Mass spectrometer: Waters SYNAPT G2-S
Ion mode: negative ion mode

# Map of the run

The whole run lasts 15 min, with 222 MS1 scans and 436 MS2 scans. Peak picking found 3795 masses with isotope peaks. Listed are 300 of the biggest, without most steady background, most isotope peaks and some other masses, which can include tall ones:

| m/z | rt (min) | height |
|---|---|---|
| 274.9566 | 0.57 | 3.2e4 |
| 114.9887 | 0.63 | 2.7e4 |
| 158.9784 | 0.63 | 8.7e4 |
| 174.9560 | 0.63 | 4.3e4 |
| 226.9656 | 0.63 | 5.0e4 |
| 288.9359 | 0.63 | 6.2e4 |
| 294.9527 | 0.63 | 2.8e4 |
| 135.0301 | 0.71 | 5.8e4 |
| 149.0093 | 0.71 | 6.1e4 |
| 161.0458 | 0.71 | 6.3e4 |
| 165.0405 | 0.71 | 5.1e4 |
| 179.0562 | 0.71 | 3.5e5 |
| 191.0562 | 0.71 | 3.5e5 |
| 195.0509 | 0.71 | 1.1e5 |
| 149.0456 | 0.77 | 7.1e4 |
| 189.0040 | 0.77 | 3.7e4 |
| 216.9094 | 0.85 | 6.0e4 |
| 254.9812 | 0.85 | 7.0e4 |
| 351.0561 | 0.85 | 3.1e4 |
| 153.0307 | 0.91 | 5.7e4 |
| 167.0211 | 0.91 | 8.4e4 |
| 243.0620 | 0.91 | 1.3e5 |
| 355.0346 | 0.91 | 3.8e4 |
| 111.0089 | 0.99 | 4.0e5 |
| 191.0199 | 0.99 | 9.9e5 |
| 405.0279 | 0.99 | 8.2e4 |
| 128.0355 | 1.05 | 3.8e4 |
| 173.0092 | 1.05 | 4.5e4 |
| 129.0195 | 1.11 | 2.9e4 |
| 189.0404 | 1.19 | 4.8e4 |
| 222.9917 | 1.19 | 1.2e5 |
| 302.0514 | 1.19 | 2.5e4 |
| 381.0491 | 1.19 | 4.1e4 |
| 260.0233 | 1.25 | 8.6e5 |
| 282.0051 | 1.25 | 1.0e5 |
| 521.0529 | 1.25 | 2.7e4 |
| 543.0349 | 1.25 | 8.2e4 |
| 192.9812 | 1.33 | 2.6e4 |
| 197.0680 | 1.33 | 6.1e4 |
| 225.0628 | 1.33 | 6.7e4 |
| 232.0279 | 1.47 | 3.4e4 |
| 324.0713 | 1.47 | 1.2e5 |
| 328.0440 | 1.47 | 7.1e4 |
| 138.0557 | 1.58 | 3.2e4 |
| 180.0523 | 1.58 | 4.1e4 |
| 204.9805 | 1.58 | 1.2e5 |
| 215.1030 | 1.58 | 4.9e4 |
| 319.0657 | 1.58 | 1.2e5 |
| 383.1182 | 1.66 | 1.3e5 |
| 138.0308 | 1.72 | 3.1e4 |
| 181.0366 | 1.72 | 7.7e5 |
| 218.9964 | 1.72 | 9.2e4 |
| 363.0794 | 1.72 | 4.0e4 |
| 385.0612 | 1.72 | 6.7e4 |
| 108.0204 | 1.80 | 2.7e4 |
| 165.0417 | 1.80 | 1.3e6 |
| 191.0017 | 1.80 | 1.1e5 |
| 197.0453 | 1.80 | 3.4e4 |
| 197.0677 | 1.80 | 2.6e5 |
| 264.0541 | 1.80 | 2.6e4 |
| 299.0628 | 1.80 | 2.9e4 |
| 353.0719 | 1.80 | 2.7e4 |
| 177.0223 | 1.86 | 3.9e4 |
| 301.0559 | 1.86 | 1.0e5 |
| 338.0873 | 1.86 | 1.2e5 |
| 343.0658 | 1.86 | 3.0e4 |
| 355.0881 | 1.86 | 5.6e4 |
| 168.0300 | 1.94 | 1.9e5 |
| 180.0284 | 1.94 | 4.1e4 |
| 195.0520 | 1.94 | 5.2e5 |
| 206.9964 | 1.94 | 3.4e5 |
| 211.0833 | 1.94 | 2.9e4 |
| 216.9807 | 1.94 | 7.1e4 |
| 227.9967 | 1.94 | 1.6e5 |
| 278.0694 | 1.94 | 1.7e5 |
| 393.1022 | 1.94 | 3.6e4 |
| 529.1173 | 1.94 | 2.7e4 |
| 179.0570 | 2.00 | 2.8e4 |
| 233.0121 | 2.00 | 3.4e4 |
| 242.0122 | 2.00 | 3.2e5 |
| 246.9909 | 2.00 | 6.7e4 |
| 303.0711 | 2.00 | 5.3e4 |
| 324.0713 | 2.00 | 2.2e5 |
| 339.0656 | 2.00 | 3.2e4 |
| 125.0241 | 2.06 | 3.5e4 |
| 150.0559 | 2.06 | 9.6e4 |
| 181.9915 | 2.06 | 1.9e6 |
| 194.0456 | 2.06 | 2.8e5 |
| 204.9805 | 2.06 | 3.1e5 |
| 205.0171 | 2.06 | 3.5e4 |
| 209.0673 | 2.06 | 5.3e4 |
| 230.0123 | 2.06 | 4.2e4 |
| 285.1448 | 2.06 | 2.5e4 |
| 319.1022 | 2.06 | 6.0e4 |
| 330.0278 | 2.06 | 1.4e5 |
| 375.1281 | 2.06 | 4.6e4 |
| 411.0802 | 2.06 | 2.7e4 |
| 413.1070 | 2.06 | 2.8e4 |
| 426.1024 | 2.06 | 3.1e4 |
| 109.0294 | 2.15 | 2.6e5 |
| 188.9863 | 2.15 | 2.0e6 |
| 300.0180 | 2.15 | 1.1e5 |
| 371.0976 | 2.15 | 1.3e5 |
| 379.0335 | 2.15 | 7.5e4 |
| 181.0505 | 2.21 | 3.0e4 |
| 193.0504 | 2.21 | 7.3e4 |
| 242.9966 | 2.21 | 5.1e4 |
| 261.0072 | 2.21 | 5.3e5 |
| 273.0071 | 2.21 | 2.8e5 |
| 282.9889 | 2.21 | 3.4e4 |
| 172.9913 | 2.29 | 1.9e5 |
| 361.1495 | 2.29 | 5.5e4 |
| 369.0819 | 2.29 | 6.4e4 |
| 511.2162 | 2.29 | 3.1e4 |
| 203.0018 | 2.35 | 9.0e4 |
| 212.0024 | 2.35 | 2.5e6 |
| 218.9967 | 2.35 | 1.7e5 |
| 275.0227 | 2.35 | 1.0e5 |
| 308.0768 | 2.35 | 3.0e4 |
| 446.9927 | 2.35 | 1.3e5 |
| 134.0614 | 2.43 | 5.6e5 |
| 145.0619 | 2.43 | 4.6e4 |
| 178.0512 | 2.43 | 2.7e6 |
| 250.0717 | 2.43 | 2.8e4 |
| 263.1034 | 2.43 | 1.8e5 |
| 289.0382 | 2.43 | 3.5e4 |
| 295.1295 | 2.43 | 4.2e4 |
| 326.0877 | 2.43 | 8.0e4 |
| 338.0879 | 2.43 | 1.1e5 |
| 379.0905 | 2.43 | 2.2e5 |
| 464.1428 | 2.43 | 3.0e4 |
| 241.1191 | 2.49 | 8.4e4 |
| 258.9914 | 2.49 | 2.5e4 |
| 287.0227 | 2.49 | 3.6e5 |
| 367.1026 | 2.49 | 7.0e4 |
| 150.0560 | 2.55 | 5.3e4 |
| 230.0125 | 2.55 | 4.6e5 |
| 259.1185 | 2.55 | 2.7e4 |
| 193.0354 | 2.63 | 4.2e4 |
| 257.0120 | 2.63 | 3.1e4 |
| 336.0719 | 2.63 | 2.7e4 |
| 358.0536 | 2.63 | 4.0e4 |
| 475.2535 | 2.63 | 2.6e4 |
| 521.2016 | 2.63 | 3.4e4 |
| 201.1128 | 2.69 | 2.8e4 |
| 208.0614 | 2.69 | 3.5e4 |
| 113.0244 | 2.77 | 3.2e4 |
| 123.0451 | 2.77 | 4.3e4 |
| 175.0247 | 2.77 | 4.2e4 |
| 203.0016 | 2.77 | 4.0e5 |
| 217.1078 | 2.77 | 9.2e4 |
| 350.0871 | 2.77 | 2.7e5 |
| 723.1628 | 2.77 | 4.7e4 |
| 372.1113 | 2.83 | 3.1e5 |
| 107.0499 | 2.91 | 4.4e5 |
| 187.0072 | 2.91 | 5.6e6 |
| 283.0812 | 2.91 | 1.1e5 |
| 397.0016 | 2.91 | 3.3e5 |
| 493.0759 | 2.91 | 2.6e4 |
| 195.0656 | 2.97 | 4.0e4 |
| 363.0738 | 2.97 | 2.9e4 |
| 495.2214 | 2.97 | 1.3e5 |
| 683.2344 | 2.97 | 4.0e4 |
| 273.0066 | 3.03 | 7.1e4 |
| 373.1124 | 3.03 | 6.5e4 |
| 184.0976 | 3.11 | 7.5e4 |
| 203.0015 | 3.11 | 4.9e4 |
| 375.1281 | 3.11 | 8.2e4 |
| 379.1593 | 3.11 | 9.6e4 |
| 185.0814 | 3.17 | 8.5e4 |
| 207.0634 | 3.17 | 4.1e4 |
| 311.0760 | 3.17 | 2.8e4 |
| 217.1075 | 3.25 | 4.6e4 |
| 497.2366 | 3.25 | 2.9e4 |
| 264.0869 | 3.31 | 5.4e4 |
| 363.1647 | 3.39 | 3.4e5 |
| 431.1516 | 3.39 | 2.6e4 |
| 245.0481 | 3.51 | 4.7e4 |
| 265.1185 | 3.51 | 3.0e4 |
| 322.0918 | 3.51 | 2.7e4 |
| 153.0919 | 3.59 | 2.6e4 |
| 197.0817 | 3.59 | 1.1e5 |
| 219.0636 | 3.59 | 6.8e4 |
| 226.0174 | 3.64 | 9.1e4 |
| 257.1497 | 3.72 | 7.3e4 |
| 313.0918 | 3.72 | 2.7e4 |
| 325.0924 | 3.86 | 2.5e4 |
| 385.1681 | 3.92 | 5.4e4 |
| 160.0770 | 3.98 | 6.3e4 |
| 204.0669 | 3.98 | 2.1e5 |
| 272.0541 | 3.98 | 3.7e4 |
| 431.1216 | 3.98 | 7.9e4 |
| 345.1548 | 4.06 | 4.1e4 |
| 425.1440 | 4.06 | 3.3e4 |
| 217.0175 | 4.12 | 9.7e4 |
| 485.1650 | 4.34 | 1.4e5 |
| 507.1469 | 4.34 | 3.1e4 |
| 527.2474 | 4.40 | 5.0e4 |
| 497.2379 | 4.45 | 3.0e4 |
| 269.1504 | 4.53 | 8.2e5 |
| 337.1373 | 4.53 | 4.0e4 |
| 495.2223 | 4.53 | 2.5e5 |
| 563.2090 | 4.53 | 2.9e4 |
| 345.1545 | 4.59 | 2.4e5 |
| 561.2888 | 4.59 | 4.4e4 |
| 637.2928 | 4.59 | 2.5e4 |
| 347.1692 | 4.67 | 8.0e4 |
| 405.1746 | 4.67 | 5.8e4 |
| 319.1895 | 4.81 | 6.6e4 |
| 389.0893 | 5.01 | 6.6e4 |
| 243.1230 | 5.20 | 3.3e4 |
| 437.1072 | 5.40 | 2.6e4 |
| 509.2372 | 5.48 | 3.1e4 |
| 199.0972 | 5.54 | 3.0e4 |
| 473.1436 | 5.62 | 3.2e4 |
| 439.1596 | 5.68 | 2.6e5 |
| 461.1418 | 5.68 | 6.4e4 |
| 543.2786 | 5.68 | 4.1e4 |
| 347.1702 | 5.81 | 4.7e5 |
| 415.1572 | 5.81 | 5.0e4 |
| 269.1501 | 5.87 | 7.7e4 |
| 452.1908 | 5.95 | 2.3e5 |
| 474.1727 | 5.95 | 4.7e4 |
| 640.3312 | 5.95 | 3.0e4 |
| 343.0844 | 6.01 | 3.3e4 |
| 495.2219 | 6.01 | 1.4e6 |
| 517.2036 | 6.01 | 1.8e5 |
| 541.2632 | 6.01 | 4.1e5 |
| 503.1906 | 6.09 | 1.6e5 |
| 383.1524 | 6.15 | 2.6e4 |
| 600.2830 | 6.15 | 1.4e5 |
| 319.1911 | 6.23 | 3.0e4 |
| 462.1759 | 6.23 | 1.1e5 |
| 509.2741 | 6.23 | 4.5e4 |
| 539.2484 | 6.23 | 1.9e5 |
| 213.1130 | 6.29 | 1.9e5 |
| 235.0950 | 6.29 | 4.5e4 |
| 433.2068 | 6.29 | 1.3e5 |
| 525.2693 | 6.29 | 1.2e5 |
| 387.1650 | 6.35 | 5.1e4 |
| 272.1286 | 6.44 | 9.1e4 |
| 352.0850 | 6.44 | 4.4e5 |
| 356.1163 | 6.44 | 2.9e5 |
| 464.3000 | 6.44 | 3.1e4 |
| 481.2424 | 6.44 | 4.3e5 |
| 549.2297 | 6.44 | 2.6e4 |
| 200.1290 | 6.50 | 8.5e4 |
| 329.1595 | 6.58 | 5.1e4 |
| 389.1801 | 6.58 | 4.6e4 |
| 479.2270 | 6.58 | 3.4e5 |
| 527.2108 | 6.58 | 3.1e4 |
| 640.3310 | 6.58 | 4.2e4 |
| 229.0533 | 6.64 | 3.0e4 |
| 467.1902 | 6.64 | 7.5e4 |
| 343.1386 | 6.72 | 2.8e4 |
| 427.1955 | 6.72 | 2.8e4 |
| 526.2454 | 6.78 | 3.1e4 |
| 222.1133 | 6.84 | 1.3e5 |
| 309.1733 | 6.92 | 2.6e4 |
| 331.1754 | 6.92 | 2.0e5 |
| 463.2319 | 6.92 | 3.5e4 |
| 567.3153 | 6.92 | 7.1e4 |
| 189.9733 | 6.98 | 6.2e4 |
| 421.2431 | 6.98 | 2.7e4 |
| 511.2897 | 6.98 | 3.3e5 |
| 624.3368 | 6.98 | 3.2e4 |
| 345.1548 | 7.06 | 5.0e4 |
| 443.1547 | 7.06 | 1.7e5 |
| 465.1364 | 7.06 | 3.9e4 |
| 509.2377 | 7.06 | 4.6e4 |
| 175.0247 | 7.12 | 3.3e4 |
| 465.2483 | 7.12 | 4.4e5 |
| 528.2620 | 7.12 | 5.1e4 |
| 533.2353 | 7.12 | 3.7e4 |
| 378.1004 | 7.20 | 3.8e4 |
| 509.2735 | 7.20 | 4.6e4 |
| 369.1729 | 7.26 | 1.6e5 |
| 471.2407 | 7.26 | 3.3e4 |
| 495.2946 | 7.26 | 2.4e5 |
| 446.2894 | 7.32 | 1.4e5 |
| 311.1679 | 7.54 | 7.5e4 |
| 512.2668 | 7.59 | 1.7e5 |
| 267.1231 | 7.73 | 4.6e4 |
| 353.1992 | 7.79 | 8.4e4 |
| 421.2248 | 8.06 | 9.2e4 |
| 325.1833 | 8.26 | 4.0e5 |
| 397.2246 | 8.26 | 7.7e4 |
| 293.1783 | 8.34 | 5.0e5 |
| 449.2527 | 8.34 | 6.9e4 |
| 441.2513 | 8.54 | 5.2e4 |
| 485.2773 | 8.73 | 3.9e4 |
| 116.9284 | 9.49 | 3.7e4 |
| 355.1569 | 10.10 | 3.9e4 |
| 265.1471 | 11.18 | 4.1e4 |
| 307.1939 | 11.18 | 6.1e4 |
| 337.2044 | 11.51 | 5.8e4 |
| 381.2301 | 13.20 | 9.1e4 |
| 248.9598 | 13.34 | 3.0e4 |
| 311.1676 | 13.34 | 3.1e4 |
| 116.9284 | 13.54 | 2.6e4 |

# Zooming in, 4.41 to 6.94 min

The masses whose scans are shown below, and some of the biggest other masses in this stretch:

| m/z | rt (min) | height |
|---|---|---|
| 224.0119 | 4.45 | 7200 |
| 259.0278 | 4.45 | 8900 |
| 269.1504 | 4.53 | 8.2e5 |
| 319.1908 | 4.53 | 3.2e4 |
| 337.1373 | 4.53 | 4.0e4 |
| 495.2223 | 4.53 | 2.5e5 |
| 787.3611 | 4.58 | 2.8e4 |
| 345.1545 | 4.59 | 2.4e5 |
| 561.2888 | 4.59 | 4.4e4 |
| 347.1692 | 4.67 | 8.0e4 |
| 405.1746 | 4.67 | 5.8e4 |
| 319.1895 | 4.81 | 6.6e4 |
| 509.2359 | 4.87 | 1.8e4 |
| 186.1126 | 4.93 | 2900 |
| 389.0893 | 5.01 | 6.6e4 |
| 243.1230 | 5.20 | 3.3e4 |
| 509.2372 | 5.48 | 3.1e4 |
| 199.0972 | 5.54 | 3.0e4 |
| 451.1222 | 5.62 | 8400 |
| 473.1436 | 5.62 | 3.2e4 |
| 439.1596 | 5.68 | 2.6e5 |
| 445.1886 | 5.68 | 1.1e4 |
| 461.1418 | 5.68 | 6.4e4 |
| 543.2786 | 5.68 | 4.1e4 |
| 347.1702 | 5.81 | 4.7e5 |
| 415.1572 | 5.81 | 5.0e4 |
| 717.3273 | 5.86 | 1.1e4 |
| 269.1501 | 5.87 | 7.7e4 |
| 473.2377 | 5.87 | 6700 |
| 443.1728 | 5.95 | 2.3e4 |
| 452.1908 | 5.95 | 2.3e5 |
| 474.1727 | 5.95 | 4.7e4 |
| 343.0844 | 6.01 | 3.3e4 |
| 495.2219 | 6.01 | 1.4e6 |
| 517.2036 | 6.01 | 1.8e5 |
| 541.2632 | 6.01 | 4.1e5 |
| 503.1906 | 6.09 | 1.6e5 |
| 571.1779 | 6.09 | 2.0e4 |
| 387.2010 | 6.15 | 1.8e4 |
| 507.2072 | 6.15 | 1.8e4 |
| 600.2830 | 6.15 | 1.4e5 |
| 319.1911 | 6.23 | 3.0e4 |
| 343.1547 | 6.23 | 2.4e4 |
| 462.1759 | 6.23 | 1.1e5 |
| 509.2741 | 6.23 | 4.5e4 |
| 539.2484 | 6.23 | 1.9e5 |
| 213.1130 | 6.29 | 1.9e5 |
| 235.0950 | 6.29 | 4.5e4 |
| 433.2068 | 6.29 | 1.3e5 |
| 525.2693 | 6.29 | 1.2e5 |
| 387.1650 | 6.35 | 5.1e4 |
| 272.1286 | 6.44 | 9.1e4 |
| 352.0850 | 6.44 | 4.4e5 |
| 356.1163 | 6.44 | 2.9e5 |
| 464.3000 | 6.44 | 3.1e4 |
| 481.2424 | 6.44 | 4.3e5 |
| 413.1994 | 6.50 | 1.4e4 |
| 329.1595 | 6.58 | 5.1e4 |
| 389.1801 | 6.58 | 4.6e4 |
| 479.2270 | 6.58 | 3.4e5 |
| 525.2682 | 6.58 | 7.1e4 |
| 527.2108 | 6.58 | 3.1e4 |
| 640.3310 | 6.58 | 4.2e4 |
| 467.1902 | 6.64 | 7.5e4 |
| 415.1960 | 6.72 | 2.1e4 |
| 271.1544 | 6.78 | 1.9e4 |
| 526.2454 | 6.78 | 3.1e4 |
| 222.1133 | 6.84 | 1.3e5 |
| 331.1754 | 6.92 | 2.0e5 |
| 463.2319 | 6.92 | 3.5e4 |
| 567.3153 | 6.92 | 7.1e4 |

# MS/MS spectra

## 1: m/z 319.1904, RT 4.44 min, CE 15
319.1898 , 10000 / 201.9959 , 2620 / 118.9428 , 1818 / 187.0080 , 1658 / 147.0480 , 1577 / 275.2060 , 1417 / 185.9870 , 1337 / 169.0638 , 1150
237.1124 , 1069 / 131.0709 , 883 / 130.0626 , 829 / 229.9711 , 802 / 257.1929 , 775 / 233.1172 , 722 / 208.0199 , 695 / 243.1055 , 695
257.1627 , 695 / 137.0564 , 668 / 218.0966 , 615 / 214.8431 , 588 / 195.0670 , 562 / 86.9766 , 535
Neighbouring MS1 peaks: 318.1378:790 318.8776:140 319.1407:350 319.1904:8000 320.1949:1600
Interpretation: Tentative composition C19H27O4-. A better scan would help confirm this.

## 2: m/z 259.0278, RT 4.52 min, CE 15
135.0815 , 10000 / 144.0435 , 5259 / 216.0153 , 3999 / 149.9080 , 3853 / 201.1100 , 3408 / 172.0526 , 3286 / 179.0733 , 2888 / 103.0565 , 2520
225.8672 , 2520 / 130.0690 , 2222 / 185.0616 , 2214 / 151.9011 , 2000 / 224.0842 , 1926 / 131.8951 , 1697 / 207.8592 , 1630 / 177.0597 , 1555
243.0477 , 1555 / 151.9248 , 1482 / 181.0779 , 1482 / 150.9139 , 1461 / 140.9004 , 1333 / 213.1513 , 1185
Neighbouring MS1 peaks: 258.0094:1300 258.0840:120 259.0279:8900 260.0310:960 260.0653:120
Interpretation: The ion is C10H11O6S-. A better scan would help confirm this. Some main peaks are unassigned, so the spectrum may be mixed.

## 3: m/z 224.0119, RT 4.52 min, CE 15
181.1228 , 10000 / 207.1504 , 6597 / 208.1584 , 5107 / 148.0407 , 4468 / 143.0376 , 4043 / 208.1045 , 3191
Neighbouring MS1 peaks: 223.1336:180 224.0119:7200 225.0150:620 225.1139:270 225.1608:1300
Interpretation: The ion is C10H7ClNO3-. A better scan would help confirm this. Some main peaks are unassigned, so the spectrum may be mixed.

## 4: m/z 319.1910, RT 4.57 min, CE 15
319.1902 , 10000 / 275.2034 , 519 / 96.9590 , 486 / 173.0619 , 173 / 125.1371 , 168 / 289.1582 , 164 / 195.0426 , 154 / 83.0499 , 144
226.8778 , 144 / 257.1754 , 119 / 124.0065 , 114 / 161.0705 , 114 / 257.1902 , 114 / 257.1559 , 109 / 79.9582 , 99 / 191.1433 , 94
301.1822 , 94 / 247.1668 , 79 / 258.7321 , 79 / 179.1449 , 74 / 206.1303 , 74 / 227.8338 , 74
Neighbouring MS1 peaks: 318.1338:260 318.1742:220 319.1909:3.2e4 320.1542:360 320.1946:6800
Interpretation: Tentative composition C19H27O4-.

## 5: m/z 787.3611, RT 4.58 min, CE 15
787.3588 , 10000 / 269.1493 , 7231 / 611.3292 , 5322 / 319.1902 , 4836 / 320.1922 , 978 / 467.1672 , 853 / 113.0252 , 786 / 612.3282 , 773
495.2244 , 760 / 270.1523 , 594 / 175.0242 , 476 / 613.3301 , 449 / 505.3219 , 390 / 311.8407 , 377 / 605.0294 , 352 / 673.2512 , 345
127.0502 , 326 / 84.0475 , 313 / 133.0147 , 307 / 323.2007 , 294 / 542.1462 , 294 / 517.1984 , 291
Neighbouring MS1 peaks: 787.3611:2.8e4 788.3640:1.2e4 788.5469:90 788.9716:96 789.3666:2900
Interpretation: Precursor loses C6H8O6 to 611.3292. Fragments with one fitting formula: 113.0252 C5H5O3-.

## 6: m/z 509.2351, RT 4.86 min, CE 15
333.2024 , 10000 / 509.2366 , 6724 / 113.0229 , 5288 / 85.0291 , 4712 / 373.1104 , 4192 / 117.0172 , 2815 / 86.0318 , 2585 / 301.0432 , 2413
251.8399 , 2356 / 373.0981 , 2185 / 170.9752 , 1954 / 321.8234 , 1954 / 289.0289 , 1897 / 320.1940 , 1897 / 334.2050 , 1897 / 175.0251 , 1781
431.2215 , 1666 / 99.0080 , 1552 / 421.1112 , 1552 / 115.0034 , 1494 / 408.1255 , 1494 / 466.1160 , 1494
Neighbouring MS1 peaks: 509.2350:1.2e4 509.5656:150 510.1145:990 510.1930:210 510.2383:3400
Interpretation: Precursor loses C6H8O6 to 333.2024. Fragments with one fitting formula: 115.0034 C4H3O4-.

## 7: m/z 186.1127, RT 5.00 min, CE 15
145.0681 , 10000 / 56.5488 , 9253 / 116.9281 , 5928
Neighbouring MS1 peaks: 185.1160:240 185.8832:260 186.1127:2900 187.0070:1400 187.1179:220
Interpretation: Tentative composition C9H16NO3-. A better scan would help confirm this. Some main peaks are unassigned, so the spectrum may be mixed.

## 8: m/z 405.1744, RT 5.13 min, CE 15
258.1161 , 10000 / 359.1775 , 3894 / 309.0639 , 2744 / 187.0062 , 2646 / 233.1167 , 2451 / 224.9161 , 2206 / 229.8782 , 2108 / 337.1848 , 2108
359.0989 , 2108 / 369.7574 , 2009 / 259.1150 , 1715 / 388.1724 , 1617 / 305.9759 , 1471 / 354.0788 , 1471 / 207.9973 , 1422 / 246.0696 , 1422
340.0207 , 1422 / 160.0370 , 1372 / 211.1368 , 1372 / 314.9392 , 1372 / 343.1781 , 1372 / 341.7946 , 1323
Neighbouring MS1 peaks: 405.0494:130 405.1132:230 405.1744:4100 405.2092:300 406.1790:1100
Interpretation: Tentative composition C18H29O10-. A better scan would help confirm this. Some main peaks are unassigned, so the spectrum may be mixed.

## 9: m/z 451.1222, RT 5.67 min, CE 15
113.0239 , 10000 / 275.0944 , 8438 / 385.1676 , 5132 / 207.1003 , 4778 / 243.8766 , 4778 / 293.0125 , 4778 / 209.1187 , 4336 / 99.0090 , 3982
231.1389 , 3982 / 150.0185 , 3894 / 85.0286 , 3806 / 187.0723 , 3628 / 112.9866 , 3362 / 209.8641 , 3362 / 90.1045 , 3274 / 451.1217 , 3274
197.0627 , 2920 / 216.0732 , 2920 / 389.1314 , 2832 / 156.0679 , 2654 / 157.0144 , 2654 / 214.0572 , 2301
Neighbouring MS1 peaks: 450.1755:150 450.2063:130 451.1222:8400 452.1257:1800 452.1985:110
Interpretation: Fragments with one fitting formula: 99.0090 C4H3O3-, 90.1045 C3H12N3-.

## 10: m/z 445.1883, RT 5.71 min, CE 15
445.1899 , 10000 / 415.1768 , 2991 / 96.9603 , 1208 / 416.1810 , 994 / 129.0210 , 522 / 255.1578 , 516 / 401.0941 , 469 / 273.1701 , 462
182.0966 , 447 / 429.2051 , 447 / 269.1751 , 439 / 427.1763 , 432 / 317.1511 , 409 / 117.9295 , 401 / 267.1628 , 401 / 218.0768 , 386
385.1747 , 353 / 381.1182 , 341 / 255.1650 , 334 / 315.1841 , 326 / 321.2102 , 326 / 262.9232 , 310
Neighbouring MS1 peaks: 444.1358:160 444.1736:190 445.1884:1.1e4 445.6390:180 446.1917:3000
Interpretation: Precursor loses H2O to 427.1763, CH2O to 415.1768.

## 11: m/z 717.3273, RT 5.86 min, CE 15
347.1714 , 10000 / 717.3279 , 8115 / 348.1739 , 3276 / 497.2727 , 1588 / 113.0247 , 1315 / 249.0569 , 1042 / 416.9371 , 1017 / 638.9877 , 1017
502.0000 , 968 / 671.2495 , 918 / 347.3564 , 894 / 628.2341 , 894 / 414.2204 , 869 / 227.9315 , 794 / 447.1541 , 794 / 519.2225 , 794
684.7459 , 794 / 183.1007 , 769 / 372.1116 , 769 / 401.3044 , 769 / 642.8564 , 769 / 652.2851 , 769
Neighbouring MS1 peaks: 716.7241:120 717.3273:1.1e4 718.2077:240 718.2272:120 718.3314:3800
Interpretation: Fragments with one fitting formula: 113.0247 C5H5O3-.

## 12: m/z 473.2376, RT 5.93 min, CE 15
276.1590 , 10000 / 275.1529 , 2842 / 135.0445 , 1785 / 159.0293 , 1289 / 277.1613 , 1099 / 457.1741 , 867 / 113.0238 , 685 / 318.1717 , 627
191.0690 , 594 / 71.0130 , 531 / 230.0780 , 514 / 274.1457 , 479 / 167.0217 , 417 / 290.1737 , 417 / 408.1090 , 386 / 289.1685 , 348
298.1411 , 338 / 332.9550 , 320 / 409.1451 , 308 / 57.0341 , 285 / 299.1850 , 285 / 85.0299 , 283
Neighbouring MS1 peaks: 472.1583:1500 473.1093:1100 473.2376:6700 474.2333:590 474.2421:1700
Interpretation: Tentative composition C23H37O10-. A better scan would help confirm this.
Fragment ions:
  m/z 159.0293 C6H7O5-
  m/z 135.0445 C8H7O2-
  m/z 113.0238 C5H5O3-
  m/z 71.0130 C3H3O2-

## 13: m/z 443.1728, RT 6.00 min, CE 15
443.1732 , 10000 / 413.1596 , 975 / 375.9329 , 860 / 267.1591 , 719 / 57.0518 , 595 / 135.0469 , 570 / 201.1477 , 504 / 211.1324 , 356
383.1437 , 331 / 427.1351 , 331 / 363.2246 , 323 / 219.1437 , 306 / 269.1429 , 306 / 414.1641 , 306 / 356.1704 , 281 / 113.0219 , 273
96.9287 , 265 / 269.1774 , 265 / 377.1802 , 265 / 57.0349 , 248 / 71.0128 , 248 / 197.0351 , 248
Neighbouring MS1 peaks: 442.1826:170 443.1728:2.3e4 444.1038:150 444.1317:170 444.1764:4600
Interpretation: Fragments with one fitting formula: 71.0128 C3H3O2-, 57.0349 C3H5O-.

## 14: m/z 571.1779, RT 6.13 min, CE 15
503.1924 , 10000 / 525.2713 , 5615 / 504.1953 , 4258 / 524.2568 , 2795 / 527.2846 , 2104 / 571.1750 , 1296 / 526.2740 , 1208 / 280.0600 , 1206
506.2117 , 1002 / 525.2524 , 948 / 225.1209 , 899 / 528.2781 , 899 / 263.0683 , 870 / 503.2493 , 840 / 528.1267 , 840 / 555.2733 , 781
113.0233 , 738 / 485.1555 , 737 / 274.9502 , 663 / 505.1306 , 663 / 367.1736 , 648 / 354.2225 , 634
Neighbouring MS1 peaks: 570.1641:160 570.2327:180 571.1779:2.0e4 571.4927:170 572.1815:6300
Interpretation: Tentative composition C27H32NaO12-. This ion alone may not settle the call.

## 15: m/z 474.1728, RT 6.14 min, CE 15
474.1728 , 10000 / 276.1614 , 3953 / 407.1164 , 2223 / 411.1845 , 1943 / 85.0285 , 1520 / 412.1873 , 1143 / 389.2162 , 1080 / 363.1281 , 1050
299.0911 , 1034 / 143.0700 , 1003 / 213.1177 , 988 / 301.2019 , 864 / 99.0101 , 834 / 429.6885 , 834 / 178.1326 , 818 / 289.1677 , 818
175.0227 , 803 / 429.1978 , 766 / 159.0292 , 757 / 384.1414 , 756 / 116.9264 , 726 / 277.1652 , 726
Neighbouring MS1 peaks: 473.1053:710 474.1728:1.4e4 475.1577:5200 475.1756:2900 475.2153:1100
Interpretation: Likely formula C22H31NO9 ([M+Na-2H]-, ion C22H29NNaO9-). This ion alone may not settle the call.
Fragment ions:
  m/z 474.1728 C22H29NNaO9- (precursor)
  m/z 384.1414 C19H23NNaO6-
  m/z 289.1677 C14H25O6-
  m/z 276.1614 C16H22NO3-
  m/z 175.0227 C4H8NaO6-
  m/z 159.0292 C6H7O5-
  m/z 143.0700 C5H12NaO3-
  m/z 99.0101 C4H3O3-

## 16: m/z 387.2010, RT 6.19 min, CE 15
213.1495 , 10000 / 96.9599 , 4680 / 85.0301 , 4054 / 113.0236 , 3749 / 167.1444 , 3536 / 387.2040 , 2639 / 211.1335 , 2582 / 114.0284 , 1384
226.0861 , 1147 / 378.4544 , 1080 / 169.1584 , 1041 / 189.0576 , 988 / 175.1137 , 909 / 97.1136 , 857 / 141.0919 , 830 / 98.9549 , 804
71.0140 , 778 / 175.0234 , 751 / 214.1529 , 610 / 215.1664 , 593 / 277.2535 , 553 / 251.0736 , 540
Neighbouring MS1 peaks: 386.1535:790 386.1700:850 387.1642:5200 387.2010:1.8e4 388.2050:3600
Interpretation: Tentative composition C19H31O8-.
Fragment ions:
  m/z 387.2040 C19H31O8- (precursor)
  m/z 215.1664 C12H23O3-
  m/z 213.1495 C12H21O3-
  m/z 211.1335 C12H19O3-
  m/z 189.0576 C11H9O3-
  m/z 175.1137 C12H15O-
  m/z 175.0234 C6H7O6-
  m/z 167.1444 C11H19O-
  m/z 141.0919 C8H13O2-
  m/z 113.0236 C5H5O3-
  m/z 85.0301 C4H5O2-
  m/z 71.0140 C3H3O2-

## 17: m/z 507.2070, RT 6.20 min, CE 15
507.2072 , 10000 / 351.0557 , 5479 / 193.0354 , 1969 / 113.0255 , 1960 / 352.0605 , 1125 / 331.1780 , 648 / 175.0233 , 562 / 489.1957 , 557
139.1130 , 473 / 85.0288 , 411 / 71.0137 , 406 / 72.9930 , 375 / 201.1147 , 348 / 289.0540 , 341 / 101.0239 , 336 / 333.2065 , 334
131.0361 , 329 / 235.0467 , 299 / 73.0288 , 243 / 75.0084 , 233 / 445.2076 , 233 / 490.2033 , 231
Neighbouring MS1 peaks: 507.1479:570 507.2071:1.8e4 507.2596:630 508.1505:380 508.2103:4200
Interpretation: Likely formula C22H36O13 ([M-H]-, ion C22H35O13-).
Fragment ions:
  m/z 507.2072 C22H35O13- (precursor)
  m/z 489.1957 C22H33O12-
  m/z 445.2076 C21H33O10-
  m/z 351.0557 C12H15O12-
  m/z 333.2065 C20H29O4-
  m/z 331.1780 C16H27O7-
  m/z 235.0467 C8H11O8-
  m/z 201.1147 C10H17O4-
  m/z 193.0354 C6H9O7-
  m/z 139.1130 C9H15O-
  m/z 131.0361 C5H7O4-
  m/z 113.0255 C5H5O3-
  m/z 101.0239 C4H5O3-
  m/z 85.0288 C4H5O2-
  m/z 75.0084 C2H3O3-
  m/z 73.0288 C3H5O2-
  m/z 72.9930 C2HO3-
  m/z 71.0137 C3H3O2-

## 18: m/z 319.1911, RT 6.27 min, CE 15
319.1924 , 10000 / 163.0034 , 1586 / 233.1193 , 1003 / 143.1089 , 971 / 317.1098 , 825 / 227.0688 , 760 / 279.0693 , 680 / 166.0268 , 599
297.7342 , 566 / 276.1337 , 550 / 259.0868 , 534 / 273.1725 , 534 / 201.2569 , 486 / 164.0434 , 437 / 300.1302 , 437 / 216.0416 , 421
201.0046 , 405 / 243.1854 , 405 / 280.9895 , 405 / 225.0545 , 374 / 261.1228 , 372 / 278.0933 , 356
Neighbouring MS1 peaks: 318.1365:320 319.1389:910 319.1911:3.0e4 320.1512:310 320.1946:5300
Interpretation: Tentative composition C19H27O4-.

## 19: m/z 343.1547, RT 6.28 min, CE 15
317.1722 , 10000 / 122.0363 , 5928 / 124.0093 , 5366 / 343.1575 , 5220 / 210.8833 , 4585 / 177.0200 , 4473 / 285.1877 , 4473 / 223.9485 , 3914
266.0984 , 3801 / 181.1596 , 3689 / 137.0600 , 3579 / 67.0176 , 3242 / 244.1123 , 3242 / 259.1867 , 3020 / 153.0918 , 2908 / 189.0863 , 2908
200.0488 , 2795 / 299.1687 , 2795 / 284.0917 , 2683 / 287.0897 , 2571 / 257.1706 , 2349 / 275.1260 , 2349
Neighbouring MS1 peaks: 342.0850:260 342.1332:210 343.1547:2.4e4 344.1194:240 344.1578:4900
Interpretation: Tentative composition C20H23O5-. Some main peaks are unassigned, so the spectrum may be mixed.

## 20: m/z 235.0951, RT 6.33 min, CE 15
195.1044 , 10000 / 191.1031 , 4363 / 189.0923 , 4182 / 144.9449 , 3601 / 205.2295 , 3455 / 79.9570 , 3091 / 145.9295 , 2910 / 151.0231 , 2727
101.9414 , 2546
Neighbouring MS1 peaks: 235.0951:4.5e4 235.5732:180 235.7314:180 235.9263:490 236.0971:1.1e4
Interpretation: The ion is C11H16NaO4-. This ion alone may not settle the call.

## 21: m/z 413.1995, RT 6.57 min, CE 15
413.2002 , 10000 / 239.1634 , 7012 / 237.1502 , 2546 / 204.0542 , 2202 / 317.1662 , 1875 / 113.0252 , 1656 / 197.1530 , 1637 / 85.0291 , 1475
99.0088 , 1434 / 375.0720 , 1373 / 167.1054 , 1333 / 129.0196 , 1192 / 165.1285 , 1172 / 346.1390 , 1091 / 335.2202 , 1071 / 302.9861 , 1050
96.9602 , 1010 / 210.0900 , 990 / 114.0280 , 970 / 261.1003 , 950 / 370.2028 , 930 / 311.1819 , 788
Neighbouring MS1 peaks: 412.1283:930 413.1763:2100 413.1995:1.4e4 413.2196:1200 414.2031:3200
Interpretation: Fragments with one fitting formula: 113.0252 C5H5O3-, 99.0088 C4H3O3-. Often a marker: 113.0252 (hexuronic acid or hexose fragment); isomers are possible.

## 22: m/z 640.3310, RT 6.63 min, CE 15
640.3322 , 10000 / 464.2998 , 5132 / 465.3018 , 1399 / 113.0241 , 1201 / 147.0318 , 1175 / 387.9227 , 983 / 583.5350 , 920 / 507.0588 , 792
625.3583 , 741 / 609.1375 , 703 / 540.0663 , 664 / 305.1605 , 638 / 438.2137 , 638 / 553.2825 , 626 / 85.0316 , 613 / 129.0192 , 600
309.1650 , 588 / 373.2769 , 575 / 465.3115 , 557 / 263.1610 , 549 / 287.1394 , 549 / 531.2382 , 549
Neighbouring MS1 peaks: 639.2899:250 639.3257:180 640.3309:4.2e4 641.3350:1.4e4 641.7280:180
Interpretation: Precursor loses C6H8O6 to 464.2998.

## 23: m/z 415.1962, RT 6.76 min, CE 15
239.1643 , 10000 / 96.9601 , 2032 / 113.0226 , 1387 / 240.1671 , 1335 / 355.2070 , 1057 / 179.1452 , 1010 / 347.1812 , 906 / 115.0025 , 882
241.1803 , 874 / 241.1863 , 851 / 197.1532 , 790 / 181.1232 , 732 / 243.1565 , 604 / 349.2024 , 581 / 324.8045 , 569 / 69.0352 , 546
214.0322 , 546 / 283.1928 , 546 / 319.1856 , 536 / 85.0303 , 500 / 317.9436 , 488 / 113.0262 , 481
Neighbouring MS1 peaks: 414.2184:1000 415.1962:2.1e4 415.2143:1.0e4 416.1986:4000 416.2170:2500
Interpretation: Tentative composition C20H31O9-.
Fragment ions:
  m/z 283.1928 C16H27O4-
  m/z 241.1803 C14H25O3-
  m/z 239.1643 C14H23O3-
  m/z 197.1532 C12H21O2-
  m/z 181.1232 C11H17O2-
  m/z 179.1452 C12H19O-
  m/z 115.0025 C4H3O4-
  m/z 85.0303 C4H5O2-
  m/z 69.0352 C4H5O-

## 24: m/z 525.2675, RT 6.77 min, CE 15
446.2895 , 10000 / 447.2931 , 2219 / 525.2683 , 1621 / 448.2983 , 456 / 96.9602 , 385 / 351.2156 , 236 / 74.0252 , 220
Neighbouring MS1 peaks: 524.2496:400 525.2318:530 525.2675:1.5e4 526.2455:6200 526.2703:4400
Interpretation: Tentative composition C27H41O10-. A better scan would help confirm this. Some main peaks are unassigned, so the spectrum may be mixed.

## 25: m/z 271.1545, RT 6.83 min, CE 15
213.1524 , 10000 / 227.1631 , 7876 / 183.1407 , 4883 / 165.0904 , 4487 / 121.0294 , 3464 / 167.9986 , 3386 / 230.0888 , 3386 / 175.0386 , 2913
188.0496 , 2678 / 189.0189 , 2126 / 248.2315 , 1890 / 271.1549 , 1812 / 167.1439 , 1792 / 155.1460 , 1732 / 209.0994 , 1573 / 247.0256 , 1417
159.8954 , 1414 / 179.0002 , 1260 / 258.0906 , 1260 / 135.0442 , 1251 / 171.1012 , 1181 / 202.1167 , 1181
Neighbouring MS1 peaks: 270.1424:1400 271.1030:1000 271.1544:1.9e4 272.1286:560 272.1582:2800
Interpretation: Tentative composition C14H23O5-. Some main peaks are unassigned, so the spectrum may be mixed.

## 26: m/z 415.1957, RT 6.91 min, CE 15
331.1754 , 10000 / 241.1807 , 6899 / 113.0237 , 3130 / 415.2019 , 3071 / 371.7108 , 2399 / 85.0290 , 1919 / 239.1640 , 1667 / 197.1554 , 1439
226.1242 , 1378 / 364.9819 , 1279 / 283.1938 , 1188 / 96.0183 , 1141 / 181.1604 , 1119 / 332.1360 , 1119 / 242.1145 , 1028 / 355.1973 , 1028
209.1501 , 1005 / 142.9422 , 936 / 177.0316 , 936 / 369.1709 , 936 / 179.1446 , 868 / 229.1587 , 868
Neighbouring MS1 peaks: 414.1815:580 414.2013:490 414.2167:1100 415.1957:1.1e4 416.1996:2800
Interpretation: Tentative composition C20H31O9-. A better scan would help confirm this.
Fragment ions:
  m/z 415.2019 C20H31O9- (precursor)
  m/z 331.1754 C16H27O7-
  m/z 283.1938 C16H27O4-
  m/z 241.1807 C14H25O3-
  m/z 239.1640 C14H23O3-
  m/z 229.1587 C16H21O-
  m/z 197.1554 C12H21O2-
  m/z 181.1604 C12H21O-
  m/z 179.1446 C12H19O-
  m/z 113.0237 C5H5O3-
  m/z 85.0290 C4H5O2-

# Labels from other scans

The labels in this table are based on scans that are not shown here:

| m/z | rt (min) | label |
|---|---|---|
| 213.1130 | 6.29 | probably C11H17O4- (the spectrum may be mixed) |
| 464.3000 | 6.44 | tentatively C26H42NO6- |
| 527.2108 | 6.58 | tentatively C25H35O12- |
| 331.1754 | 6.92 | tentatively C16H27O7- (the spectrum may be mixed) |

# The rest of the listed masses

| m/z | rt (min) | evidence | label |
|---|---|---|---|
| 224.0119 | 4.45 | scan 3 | probably C10H7ClNO3- (the spectrum may be mixed) |
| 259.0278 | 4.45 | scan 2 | probably C10H11O6S- (the spectrum may be mixed) |
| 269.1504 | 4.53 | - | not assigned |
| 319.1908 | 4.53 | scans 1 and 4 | tentatively C19H27O4- |
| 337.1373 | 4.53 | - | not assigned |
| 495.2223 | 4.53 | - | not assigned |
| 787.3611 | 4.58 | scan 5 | not assigned |
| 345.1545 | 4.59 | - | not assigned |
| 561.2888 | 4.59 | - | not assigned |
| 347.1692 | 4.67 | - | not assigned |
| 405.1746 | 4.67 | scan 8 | tentatively C18H29O10- (the spectrum may be mixed) |
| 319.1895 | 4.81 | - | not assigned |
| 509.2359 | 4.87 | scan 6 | not assigned |
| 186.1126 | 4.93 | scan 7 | tentatively C9H16NO3- (the spectrum may be mixed) |
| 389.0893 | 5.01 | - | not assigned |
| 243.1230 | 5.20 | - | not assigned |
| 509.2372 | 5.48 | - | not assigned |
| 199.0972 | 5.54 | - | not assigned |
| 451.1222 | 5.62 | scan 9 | not assigned |
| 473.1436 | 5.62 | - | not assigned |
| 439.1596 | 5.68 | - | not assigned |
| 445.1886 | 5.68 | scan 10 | not assigned |
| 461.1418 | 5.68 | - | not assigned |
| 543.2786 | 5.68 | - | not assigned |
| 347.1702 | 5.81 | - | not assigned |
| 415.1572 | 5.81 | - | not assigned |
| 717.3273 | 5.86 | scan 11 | not assigned |
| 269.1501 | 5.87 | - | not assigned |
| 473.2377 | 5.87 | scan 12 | tentatively C23H37O10- |
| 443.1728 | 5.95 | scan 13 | not assigned |
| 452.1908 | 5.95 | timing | probably [M-H]- of the molecule that gives 474.1727 (C22H31NO9) |
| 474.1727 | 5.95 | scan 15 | probably C22H31NO9 [M+Na-2H]- |
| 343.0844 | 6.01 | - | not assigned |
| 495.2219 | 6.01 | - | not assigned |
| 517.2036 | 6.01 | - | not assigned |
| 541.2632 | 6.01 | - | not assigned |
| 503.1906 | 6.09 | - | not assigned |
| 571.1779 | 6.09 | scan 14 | tentatively C27H32NaO12- |
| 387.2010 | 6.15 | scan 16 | tentatively C19H31O8- |
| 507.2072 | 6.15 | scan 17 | probably C22H36O13 [M-H]- |
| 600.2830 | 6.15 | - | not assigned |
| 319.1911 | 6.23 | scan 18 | tentatively C19H27O4- |
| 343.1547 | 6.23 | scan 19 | tentatively C20H23O5- (the spectrum may be mixed) |
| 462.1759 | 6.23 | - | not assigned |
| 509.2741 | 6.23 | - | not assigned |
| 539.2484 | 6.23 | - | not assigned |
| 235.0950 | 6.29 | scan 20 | probably C11H16NaO4- |
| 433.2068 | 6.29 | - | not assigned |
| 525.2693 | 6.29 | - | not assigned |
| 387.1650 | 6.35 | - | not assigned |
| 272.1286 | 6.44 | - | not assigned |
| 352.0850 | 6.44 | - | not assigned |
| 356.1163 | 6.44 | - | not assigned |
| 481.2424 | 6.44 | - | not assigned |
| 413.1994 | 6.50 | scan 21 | not assigned |
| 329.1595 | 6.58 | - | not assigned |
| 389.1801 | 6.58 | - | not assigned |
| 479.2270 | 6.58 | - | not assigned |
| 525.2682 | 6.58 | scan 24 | tentatively C27H41O10- (the spectrum may be mixed) |
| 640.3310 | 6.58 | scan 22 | not assigned |
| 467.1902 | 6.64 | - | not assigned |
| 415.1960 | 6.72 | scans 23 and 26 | tentatively C20H31O9- |
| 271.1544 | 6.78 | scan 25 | tentatively C14H23O5- (the spectrum may be mixed) |
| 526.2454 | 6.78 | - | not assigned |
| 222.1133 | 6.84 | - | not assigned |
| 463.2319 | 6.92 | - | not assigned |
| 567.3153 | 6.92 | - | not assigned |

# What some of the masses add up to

- At 5.95 min, 2 masses probably come from one molecule, C22H31NO9: 474.1727 [M+Na-2H]- and 452.1908 [M-H]-.